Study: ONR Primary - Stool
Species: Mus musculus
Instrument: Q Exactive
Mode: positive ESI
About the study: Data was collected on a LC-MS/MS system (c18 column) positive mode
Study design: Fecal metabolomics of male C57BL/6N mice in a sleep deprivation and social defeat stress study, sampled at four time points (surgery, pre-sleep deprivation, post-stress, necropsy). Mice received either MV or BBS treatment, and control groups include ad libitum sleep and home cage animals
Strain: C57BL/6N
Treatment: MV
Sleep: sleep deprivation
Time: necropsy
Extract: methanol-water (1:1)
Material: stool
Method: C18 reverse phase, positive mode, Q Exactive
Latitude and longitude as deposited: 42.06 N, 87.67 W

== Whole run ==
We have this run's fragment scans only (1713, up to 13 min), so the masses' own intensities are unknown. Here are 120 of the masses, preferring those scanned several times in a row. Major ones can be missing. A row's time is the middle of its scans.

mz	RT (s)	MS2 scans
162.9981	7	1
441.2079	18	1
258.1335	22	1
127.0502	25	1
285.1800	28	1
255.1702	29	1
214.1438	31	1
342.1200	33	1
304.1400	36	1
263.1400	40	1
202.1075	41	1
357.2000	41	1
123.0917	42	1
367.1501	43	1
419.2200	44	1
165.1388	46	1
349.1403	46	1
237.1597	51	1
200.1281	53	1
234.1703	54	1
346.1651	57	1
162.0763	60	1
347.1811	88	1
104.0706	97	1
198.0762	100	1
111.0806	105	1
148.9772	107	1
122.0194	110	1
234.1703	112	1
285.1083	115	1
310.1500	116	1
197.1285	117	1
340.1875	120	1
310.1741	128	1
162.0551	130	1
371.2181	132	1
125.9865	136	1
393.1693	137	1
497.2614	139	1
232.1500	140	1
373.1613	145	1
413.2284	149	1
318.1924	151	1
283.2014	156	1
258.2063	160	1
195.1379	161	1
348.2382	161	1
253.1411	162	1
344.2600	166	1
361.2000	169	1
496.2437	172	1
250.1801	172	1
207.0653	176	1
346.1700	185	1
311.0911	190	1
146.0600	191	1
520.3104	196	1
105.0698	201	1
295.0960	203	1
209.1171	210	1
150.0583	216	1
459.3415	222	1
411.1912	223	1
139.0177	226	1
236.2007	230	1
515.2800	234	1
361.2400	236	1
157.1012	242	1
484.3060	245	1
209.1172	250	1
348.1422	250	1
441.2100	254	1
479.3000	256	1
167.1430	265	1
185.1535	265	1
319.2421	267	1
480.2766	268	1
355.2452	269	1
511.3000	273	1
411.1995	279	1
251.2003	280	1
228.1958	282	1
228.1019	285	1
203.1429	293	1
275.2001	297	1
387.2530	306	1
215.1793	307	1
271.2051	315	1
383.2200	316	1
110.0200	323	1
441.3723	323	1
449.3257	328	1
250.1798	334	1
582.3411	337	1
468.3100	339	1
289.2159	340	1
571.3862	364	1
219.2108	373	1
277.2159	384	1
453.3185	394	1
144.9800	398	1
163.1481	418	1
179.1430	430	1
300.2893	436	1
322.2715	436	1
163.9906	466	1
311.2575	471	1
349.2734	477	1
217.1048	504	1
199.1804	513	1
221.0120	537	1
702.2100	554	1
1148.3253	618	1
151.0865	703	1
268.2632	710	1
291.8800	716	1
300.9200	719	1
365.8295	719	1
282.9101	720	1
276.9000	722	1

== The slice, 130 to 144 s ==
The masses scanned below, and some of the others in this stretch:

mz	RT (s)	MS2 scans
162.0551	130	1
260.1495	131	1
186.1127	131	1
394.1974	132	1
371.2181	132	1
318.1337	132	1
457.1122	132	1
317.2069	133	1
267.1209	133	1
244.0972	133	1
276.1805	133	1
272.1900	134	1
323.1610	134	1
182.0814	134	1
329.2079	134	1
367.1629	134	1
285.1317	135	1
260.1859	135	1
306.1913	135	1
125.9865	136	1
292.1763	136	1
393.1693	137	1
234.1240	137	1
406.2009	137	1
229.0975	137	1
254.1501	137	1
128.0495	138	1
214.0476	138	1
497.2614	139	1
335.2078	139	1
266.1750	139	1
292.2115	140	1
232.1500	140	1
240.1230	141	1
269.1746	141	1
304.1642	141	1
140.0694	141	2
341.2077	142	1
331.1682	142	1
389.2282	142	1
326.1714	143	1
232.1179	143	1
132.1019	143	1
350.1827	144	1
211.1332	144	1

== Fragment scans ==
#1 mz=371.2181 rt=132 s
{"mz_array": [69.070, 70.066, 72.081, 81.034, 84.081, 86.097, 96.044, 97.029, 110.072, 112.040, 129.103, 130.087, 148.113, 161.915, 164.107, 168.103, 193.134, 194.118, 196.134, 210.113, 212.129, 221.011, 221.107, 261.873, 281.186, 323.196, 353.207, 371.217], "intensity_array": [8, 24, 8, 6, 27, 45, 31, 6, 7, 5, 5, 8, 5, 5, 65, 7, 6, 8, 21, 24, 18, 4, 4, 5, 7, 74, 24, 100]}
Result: Best ion formula, uncertain: C18H31N2O6+. Estimated probability 0.59.
Peak assignments:
- 69.070 = C5H9+
- 70.066 = C4H8N+
- 72.081 = C4H10N+
- 81.034 = C5H5O+
- 84.081 = C5H10N+
- 86.097 = C5H12N+
- 96.044 = C5H6NO+
- 97.029 = C5H5O2+
- 112.040 = C5H6NO2+
- 129.103 = C6H13N2O+
- 130.087 = C6H12NO2+
- 148.113 = C10H14N+
- 164.107 = C10H14NO+
- 168.103 = C9H14NO2+
- 193.134 = C11H17N2O+
- 194.118 = C11H16NO2+
- 196.134 = C11H18NO2+
- 210.113 = C11H16NO3+
- 212.129 = C11H18NO3+
- 281.186 = C15H25N2O3+
- 323.196 = C17H27N2O4+
- 353.207 = C18H29N2O5+
- 371.217 = precursor

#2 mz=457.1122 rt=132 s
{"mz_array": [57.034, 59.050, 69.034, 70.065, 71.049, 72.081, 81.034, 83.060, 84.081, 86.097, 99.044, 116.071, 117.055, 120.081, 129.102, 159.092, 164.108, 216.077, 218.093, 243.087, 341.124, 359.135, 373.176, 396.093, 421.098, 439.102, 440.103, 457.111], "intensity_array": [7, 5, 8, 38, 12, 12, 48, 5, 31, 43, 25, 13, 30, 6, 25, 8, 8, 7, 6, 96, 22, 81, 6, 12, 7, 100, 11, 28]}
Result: Level 3: C17H21N4O9P | [M+H]+ | flavin mononucleotide or isomer | Cc1cc2nc3c(=O)[nH]c(=O)nc-3n(CC(O)C(O)C(O)COP(=O)(O)O)c2cc1C.
Peak assignments:
- 57.034 = C3H5O+
- 59.050 = C3H7O+
- 69.034 = C4H5O+
- 70.065 = C4H8N+
- 71.049 = C4H7O+
- 72.081 = C4H10N+
- 81.034 = C5H5O+
- 84.081 = C5H10N+
- 99.044 = C5H7O2+
- 116.071 = C5H10NO2+
- 117.055 = C5H9O3+
- 216.077 = C11H10N3O2+
- 359.135 = C17H19N4O5+
- 439.102 = C17H20N4O8P+
- 457.111 = precursor

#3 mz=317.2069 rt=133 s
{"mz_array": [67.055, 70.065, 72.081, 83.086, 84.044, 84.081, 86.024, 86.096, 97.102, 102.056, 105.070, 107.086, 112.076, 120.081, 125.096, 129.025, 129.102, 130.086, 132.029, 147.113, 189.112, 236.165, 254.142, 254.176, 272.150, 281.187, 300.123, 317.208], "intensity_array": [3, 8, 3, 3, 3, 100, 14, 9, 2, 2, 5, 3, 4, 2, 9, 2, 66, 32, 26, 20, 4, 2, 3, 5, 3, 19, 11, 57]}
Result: C15H29N2O5+; most likely C15H28N2O5 as [M+H]+. No structure assigned. Estimated probability 0.97. Likely class: Carboxylic acids and derivatives.
Chance of each structure for C15H28N2O5 [M+H]+:
- 9-[[(1S)-5-amino-1-carboxypentyl]amino]-9-oxononanoic acid, NCCCCC(NC(=O)CCCCCCCC(=O)O)C(=O)O (in silico) (17%)
- 9-[[(5S)-5-amino-5-carboxypentyl]amino]-9-oxononanoic acid, NC(CCCCNC(=O)CCCCCCCC(=O)O)C(=O)O (11%)
- none of these (72%)
Peak assignments:
- 70.065 = C4H8N+
- 84.081 = C5H10N+
- 86.024 = C3H4NO2+
- 86.096 = C5H12N+
- 105.070 = C8H9+
- 112.076 = C6H10NO+
- 125.096 = C8H13O+
- 129.102 = C6H13N2O+
- 130.086 = C6H12NO2+
- 132.029 = C4H6NO4+
- 147.113 = C6H15N2O2+
- 254.176 = C14H24NO3+
- 281.187 = C15H25N2O3+
- 317.208 = precursor

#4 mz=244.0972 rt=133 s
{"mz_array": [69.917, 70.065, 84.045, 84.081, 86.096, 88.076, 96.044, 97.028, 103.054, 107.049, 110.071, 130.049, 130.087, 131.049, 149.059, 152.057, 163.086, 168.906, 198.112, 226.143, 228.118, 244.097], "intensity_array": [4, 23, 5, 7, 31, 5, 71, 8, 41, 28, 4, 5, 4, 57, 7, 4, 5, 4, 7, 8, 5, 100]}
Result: The ion is C14H14NO3+. Estimated probability 0.94.
Peak assignments:
- 70.065 = C4H8N+
- 84.045 = C4H6NO+
- 96.044 = C5H6NO+
- 97.028 = C5H5O2+
- 103.054 = C8H7+
- 107.049 = C7H7O+
- 130.049 = C5H8NO3+
- 131.049 = C9H7O+
- 149.059 = C9H9O2+
- 244.097 = precursor

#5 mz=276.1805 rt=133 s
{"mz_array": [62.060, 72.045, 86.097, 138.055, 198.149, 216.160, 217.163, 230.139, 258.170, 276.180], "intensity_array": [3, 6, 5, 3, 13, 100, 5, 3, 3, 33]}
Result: C13H26NO5+; most likely C13H25NO5 as [M+H]+. No structure assigned. Estimated probability 0.95.
Peak assignments:
- 72.045 = C3H6NO+
- 86.097 = C5H12N+
- 198.149 = C11H20NO2+
- 216.160 = C11H22NO3+
- 276.180 = precursor

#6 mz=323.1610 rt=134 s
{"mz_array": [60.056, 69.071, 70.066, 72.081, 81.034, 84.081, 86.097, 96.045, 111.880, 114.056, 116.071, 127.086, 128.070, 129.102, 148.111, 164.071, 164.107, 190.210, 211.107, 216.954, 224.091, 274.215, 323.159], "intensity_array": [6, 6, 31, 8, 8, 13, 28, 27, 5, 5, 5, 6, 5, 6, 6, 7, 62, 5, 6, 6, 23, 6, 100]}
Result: Formula candidates: C16H23N2O5+, score 0.09. Small ions: 164.107 C10H14NO+, 129.102 C6H13N2O+, 116.071 C5H10NO2+, 114.056 C5H8NO2+, 96.045 C5H6NO+, 86.097 C5H12N+, 84.081 C5H10N+, 81.034 C5H5O+, 72.081 C4H10N+, 70.066 C4H8N+, 69.071 C5H9+. Often a marker: 86.097 (leucine or isoleucine immonium), 84.081 (lysine or pipecolate immonium), 70.066 (proline immonium); isomers are possible.

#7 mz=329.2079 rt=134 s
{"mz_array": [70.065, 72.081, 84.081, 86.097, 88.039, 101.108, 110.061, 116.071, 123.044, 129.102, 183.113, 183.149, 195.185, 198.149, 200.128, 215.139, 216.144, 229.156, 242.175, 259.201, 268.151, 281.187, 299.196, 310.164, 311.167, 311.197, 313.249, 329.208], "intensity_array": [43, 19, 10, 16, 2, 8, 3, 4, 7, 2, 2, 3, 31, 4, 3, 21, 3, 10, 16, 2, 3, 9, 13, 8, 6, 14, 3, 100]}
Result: Formula candidates: C16H29N2O5+, score 0.73. The first would be C16H28N2O5 as [M+H]+. Assuming C16H29N2O5+: fragments: 311.197 C16H27N2O4+, 299.196 C15H27N2O4+, 281.187 C15H25N2O3+, 259.201 C13H27N2O3+, 242.175 C13H24NO3+, 229.156 C11H21N2O3+, 215.139 C10H19N2O3+, 200.128 C10H18NO3+, 198.149 C11H20NO2+, 195.185 C12H23N2+, 183.149 C10H19N2O+, 183.113 C9H15N2O2+, 129.102 C6H13N2O+, 123.044 C7H7O2+, 116.071 C5H10NO2+, 110.061 C6H8NO+, 101.108 C5H13N2+, 88.039 C3H6NO2+, 86.097 C5H12N+, 84.081 C5H10N+, 72.081 C4H10N+, 70.065 C4H8N+. Precursor loses H2O to 311.197.

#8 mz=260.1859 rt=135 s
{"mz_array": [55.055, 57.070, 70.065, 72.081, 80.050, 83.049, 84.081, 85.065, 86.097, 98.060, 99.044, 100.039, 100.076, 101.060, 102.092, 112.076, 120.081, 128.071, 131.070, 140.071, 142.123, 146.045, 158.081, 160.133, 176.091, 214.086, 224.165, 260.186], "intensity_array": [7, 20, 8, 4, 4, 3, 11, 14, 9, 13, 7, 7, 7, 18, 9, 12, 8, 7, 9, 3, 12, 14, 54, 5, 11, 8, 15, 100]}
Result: Best ion formula, uncertain: C13H26NO4+. Estimated probability 0.80.
Peak assignments:
- 55.055 = C4H7+
- 57.070 = C4H9+
- 70.065 = C4H8N+
- 72.081 = C4H10N+
- 80.050 = C5H6N+
- 83.049 = C5H7O+
- 84.081 = C5H10N+
- 85.065 = C5H9O+
- 86.097 = C5H12N+
- 98.060 = C5H8NO+
- 99.044 = C5H7O2+
- 100.039 = C4H6NO2+
- 100.076 = C5H10NO+
- 101.060 = C5H9O2+
- 102.092 = C5H12NO+
- 112.076 = C6H10NO+
- 120.081 = C8H10N+
- 128.071 = C6H10NO2+
- 131.070 = C6H11O3+
- 140.071 = C7H10NO2+
- 142.123 = C8H16NO+
- 146.045 = C5H8NO4+
- 158.081 = C7H12NO3+
- 160.133 = C8H18NO2+
- 176.091 = C7H14NO4+
- 224.165 = C13H22NO2+
- 260.186 = precursor

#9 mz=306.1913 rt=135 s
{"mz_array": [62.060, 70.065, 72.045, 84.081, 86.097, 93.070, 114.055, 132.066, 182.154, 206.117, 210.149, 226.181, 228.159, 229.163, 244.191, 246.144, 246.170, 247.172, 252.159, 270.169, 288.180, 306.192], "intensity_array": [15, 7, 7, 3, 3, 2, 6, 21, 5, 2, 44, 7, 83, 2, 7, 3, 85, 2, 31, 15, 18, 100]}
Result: C14H28NO6+; most likely C14H27NO6 as [M+H]+. No structure assigned. Estimated probability 0.99.
Peak assignments:
- 62.060 = C2H8NO+
- 70.065 = C4H8N+
- 72.045 = C3H6NO+
- 114.055 = C5H8NO2+
- 132.066 = C5H10NO3+
- 182.154 = C11H20NO+
- 210.149 = C12H20NO2+
- 226.181 = C13H24NO2+
- 228.159 = C12H22NO3+
- 244.191 = C13H26NO3+
- 246.170 = C12H24NO4+
- 252.159 = C14H22NO3+
- 270.169 = C14H24NO4+
- 288.180 = C14H26NO5+
- 306.192 = precursor

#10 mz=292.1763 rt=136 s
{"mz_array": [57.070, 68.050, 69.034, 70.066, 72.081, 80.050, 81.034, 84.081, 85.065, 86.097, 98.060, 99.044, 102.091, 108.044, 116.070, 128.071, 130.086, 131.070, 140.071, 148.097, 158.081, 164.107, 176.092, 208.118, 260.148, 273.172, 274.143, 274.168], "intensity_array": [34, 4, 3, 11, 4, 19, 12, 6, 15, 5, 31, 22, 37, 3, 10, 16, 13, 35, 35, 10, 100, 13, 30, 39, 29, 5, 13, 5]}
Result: Best ion formula, uncertain: C13H26NO6+. This ion alone may not settle the call. Estimated probability 0.54.
Peak assignments:
- 57.070 = C4H9+
- 70.066 = C4H8N+
- 80.050 = C5H6N+
- 81.034 = C5H5O+
- 84.081 = C5H10N+
- 85.065 = C5H9O+
- 86.097 = C5H12N+
- 98.060 = C5H8NO+
- 99.044 = C5H7O2+
- 102.091 = C5H12NO+
- 116.070 = C5H10NO2+
- 128.071 = C6H10NO2+
- 130.086 = C6H12NO2+
- 131.070 = C6H11O3+
- 140.071 = C7H10NO2+
- 148.097 = C6H14NO3+
- 158.081 = C7H12NO3+
- 164.107 = C10H14NO+
- 176.092 = C7H14NO4+
- 208.118 = C8H18NO5+

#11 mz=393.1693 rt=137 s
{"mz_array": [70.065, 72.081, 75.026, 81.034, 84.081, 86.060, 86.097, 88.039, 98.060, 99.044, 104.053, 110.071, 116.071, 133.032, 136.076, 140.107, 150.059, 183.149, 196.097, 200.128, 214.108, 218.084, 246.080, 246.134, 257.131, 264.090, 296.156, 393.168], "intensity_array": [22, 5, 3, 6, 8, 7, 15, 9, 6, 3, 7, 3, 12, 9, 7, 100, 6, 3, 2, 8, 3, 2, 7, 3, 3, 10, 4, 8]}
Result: Formula candidates: C16H29N2O7S+, score 0.27. Small ions: 140.107 C8H14NO+, 136.076 C8H10NO+, 116.071 C5H10NO2+, 98.060 C5H8NO+, 88.039 C3H6NO2+, 86.097 C5H12N+, 86.060 C4H8NO+, 84.081 C5H10N+, 81.034 C5H5O+, 72.081 C4H10N+, 70.065 C4H8N+. Often a marker: 70.065 (proline immonium); isomers are possible.

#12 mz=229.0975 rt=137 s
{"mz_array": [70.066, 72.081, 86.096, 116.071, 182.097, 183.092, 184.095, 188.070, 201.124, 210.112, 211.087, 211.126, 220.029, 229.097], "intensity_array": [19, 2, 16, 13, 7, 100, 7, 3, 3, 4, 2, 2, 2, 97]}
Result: Best ion formula, uncertain: C13H13N2O2+. Estimated probability 0.76.
Chance of each structure for C13H12N2O2 [M+H]+:
- CC1=NC(C(=O)O)Cc2c1[nH]c1ccccc21 (32%)
- none of these (68%)
Peak assignments:
- 70.066 = C4H8N+
- 183.092 = C12H11N2+
- 229.097 = precursor

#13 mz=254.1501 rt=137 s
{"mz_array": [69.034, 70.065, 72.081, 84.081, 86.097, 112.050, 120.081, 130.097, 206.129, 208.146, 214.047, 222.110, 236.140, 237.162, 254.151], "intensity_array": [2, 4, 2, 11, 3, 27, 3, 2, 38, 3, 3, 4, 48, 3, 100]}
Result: C12H20N3O3+; most likely C12H19N3O3 as [M+H]+. No structure assigned. Estimated probability 0.72.
Peak assignments:
- 69.034 = C4H5O+
- 70.065 = C4H8N+
- 72.081 = C4H10N+
- 84.081 = C5H10N+
- 86.097 = C5H12N+
- 112.050 = C4H6N3O+
- 120.081 = C8H10N+
- 130.097 = C5H12N3O+
- 206.129 = C11H16N3O+
- 236.140 = C12H18N3O2+
- 254.151 = precursor

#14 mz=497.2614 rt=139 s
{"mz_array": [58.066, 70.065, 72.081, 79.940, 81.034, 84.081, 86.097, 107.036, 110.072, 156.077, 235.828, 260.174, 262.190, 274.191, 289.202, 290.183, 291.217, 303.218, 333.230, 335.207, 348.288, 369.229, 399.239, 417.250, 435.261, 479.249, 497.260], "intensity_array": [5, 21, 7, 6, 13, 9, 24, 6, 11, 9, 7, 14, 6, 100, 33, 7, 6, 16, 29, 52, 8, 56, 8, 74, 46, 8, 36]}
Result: Formula candidates: C23H37N4O8+, score 0.09. Small ions: 86.097 C5H12N+, 84.081 C5H10N+, 81.034 C5H5O+, 72.081 C4H10N+, 70.065 C4H8N+. Often a marker: 86.097 (leucine or isoleucine immonium), 70.065 (proline immonium); isomers are possible.

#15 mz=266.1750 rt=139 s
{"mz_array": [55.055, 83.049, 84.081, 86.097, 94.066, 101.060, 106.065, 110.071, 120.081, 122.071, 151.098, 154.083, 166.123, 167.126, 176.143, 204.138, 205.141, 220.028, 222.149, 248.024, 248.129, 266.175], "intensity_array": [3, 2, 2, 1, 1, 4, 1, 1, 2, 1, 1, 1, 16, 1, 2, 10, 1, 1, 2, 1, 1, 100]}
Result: The ion is C15H24NO3+. Estimated probability 0.99.
Peak assignments:
- 55.055 = C4H7+
- 83.049 = C5H7O+
- 84.081 = C5H10N+
- 101.060 = C5H9O2+
- 106.065 = C7H8N+
- 120.081 = C8H10N+
- 166.123 = C10H16NO+
- 176.143 = C12H18N+
- 204.138 = C13H18NO+
- 222.149 = C13H20NO2+
- 266.175 = precursor

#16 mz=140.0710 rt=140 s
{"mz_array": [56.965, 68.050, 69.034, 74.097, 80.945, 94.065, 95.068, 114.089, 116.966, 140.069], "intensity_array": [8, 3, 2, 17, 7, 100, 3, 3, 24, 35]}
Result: C7H10NO2+; most likely C7H9NO2 as [M+H]+. No structure assigned. Estimated probability 0.89.
Chance of each structure for C7H9NO2 [M+H]+:
- 2-pyrrol-1-ylpropanoic acid, CC(C(=O)O)n1cccc1 (12%)
- none of these (88%)
Peak assignments:
- 94.065 = C6H8N+

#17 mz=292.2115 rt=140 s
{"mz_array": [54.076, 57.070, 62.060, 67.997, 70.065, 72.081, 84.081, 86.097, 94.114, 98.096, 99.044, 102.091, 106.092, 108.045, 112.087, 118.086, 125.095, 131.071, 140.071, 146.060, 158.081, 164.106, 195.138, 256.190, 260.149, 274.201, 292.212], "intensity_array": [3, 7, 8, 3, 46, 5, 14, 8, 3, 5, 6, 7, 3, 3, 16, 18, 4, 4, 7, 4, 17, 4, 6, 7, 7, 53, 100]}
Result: C14H30NO5+; most likely C14H29NO5 as [M+H]+. No structure assigned. Estimated probability 0.88.
Peak assignments:
- 57.070 = C4H9+
- 62.060 = C2H8NO+
- 70.065 = C4H8N+
- 72.081 = C4H10N+
- 84.081 = C5H10N+
- 86.097 = C5H12N+
- 98.096 = C6H12N+
- 99.044 = C5H7O2+
- 102.091 = C5H12NO+
- 108.045 = C6H6NO+
- 118.086 = C5H12NO2+
- 125.095 = C8H13O+
- 131.071 = C6H11O3+
- 140.071 = C7H10NO2+
- 158.081 = C7H12NO3+
- 195.138 = C12H19O2+
- 256.190 = C14H26NO3+
- 274.201 = C14H28NO4+
- 292.212 = precursor

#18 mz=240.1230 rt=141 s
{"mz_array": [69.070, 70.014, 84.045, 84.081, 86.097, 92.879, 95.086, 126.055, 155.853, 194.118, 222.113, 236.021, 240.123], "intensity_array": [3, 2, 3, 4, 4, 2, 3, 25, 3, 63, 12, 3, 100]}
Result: C12H18NO4+; most likely C12H17NO4 as [M+H]+. No structure assigned. Estimated probability 0.97. Likely class: Carboxylic acids and derivatives.
Peak assignments:
- 69.070 = C5H9+
- 84.045 = C4H6NO+
- 84.081 = C5H10N+
- 86.097 = C5H12N+
- 95.086 = C7H11+
- 126.055 = C6H8NO2+
- 194.118 = C11H16NO2+
- 222.113 = C12H16NO3+
- 240.123 = precursor

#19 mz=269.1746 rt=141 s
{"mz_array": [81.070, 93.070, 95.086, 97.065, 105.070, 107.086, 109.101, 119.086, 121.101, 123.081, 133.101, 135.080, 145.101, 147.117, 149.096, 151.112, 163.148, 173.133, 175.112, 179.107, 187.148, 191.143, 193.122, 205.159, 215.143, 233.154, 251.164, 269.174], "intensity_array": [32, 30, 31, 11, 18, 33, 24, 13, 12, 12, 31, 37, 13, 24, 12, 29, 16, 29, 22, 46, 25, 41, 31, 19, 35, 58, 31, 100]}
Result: C15H25O4+; most likely C15H24O4 as [M+H]+. No structure assigned. Estimated probability 0.89.
Chance of each structure for C15H24O4 [M+H]+:
- Deoxydihydro-artemisinin, CC1CCC2C(C)C(O)OC3OC4(C)CCC1C32O4 (8%)
- CC1CCC2C(C)COC3OC4(C)CCC1C32OO4 (3%)
- none of these (89%)
Peak assignments:
- 81.070 = C6H9+
- 93.070 = C7H9+
- 95.086 = C7H11+
- 97.065 = C6H9O+
- 105.070 = C8H9+
- 107.086 = C8H11+
- 109.101 = C8H13+
- 119.086 = C9H11+
- 121.101 = C9H13+
- 123.081 = C8H11O+
- 133.101 = C10H13+
- 135.080 = C9H11O+
- 145.101 = C11H13+
- 147.117 = C11H15+
- 149.096 = C10H13O+
- 151.112 = C10H15O+
- 163.148 = C12H19+
- 173.133 = C13H17+
- 175.112 = C12H15O+
- 179.107 = C11H15O2+
- 187.148 = C14H19+
- 191.143 = C13H19O+
- 193.122 = C12H17O2+
- 205.159 = C14H21O+
- 215.143 = C15H19O+
- 233.154 = C15H21O2+
- 251.164 = C15H23O3+
- 269.174 = precursor

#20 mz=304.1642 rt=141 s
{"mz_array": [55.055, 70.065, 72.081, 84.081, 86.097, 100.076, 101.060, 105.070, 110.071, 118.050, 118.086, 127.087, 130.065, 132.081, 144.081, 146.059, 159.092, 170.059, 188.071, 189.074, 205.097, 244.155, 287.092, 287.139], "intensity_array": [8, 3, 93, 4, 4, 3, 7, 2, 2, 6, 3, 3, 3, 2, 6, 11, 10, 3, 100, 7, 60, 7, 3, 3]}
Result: Putatively Val-trp (C16H21N3O3, [M+H]+): CC(C)C(N)C(=O)NC(Cc1c[nH]c2ccccc12)C(=O)O A positional isomer or stereoisomer could give the same spectrum.
Peak assignments:
- 55.055 = C4H7+
- 70.065 = C4H8N+
- 72.081 = C4H10N+ valine immonium
- 84.081 = C5H10N+
- 86.097 = C5H12N+
- 110.071 = C5H8N3+
- 127.087 = C6H11N2O+
- 130.065 = C9H8N+ indolylmethyl (quinolinium)
- 132.081 = C9H10N+ (piece *Cc1c[nH]c2ccccc12)
- 144.081 = C10H10N+
- 146.059 = C9H8NO+
- 159.092 = C10H11N2+ tryptophan immonium
- 170.059 = C11H8NO+
- 188.071 = C11H10NO2+ (piece *C(Cc1c[nH]c2ccccc12)C(=O)O)
- 205.097 = C11H13N2O2+ (piece *NC(Cc1c[nH]c2ccccc12)C(=O)O)
- 287.139 = C16H19N2O3+

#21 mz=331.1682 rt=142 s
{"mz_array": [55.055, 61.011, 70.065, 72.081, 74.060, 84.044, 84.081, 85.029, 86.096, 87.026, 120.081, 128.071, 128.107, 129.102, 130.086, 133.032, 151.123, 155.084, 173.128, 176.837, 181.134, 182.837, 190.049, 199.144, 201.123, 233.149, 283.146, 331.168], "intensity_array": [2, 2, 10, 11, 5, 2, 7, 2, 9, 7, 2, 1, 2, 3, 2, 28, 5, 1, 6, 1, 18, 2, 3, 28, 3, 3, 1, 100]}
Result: Best ion formula, uncertain: C15H27N2O4S+. Estimated probability 0.56.
Peak assignments:
- 55.055 = C4H7+
- 61.011 = C2H5S+
- 70.065 = C4H8N+
- 72.081 = C4H10N+
- 74.060 = C3H8NO+
- 84.044 = C4H6NO+
- 84.081 = C5H10N+
- 85.029 = C4H5O2+
- 86.096 = C5H12N+
- 87.026 = C4H7S+
- 120.081 = C8H10N+
- 128.071 = C6H10NO2+
- 128.107 = C7H14NO+
- 129.102 = C6H13N2O+
- 130.086 = C6H12NO2+
- 133.032 = C5H9O2S+
- 151.123 = C9H15N2+
- 173.128 = C8H17N2O2+
- 181.134 = C10H17N2O+
- 199.144 = C10H19N2O2+
- 201.123 = C9H17N2O3+
- 233.149 = C10H21N2O4+
- 331.168 = precursor

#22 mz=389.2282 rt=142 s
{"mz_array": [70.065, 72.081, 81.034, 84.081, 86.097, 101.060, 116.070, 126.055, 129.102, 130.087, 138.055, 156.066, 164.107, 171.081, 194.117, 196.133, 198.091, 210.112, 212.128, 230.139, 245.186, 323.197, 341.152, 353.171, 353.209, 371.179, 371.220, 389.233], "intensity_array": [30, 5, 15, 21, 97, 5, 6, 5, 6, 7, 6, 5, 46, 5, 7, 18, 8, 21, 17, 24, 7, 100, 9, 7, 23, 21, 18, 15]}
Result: The ion is C18H33N2O7+. Estimated probability 0.94. Likely class: Carboxylic acids and derivatives.
Peak assignments:
- 70.065 = C4H8N+
- 72.081 = C4H10N+
- 81.034 = C5H5O+
- 84.081 = C5H10N+
- 86.097 = C5H12N+
- 101.060 = C5H9O2+
- 116.070 = C5H10NO2+
- 126.055 = C6H8NO2+
- 129.102 = C6H13N2O+
- 130.087 = C6H12NO2+
- 138.055 = C7H8NO2+
- 156.066 = C7H10NO3+
- 164.107 = C10H14NO+
- 171.081 = C12H11O+
- 194.117 = C11H16NO2+
- 196.133 = C11H18NO2+
- 198.091 = C13H12NO+
- 210.112 = C11H16NO3+
- 212.128 = C11H18NO3+
- 230.139 = C11H20NO4+
- 245.186 = C12H25N2O3+
- 323.197 = C17H27N2O4+
- 353.209 = C18H29N2O5+
- 389.233 = precursor

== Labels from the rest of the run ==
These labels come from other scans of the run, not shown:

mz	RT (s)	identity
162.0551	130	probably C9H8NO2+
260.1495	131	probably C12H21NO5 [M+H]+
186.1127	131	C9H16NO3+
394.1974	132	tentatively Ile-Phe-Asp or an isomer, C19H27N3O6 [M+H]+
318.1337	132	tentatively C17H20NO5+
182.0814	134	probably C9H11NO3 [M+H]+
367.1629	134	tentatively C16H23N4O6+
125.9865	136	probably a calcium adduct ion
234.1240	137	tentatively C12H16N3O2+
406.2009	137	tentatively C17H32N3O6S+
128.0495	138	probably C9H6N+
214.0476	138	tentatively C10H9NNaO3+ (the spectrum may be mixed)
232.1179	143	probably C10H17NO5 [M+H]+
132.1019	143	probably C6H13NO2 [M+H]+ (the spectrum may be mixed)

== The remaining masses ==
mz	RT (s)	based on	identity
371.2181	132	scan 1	tentatively C18H31N2O6+
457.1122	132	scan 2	tentatively flavin mononucleotide or an isomer, C17H21N4O9P [M+H]+
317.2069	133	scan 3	probably C15H28N2O5 [M+H]+
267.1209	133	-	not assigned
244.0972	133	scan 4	C14H14NO3+
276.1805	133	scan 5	probably C13H25NO5 [M+H]+
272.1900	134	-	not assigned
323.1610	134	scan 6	not assigned
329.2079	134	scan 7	not assigned
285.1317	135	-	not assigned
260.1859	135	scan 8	tentatively C13H26NO4+
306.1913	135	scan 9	probably C14H27NO6 [M+H]+
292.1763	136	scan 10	tentatively C13H26NO6+
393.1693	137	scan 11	not assigned
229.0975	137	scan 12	tentatively C13H13N2O2+
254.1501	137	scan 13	probably C12H19N3O3 [M+H]+
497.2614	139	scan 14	not assigned
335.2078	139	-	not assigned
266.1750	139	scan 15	C15H24NO3+
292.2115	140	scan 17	probably C14H29NO5 [M+H]+
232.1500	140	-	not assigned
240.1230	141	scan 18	probably C12H17NO4 [M+H]+
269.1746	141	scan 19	probably C15H24O4 [M+H]+
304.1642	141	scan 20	putatively Val-trp, C16H21N3O3 [M+H]+
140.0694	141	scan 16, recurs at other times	probably C7H9NO2 [M+H]+ (perhaps background, or a peak's tail)
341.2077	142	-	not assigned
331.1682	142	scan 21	tentatively C15H27N2O4S+
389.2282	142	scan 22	C18H33N2O7+
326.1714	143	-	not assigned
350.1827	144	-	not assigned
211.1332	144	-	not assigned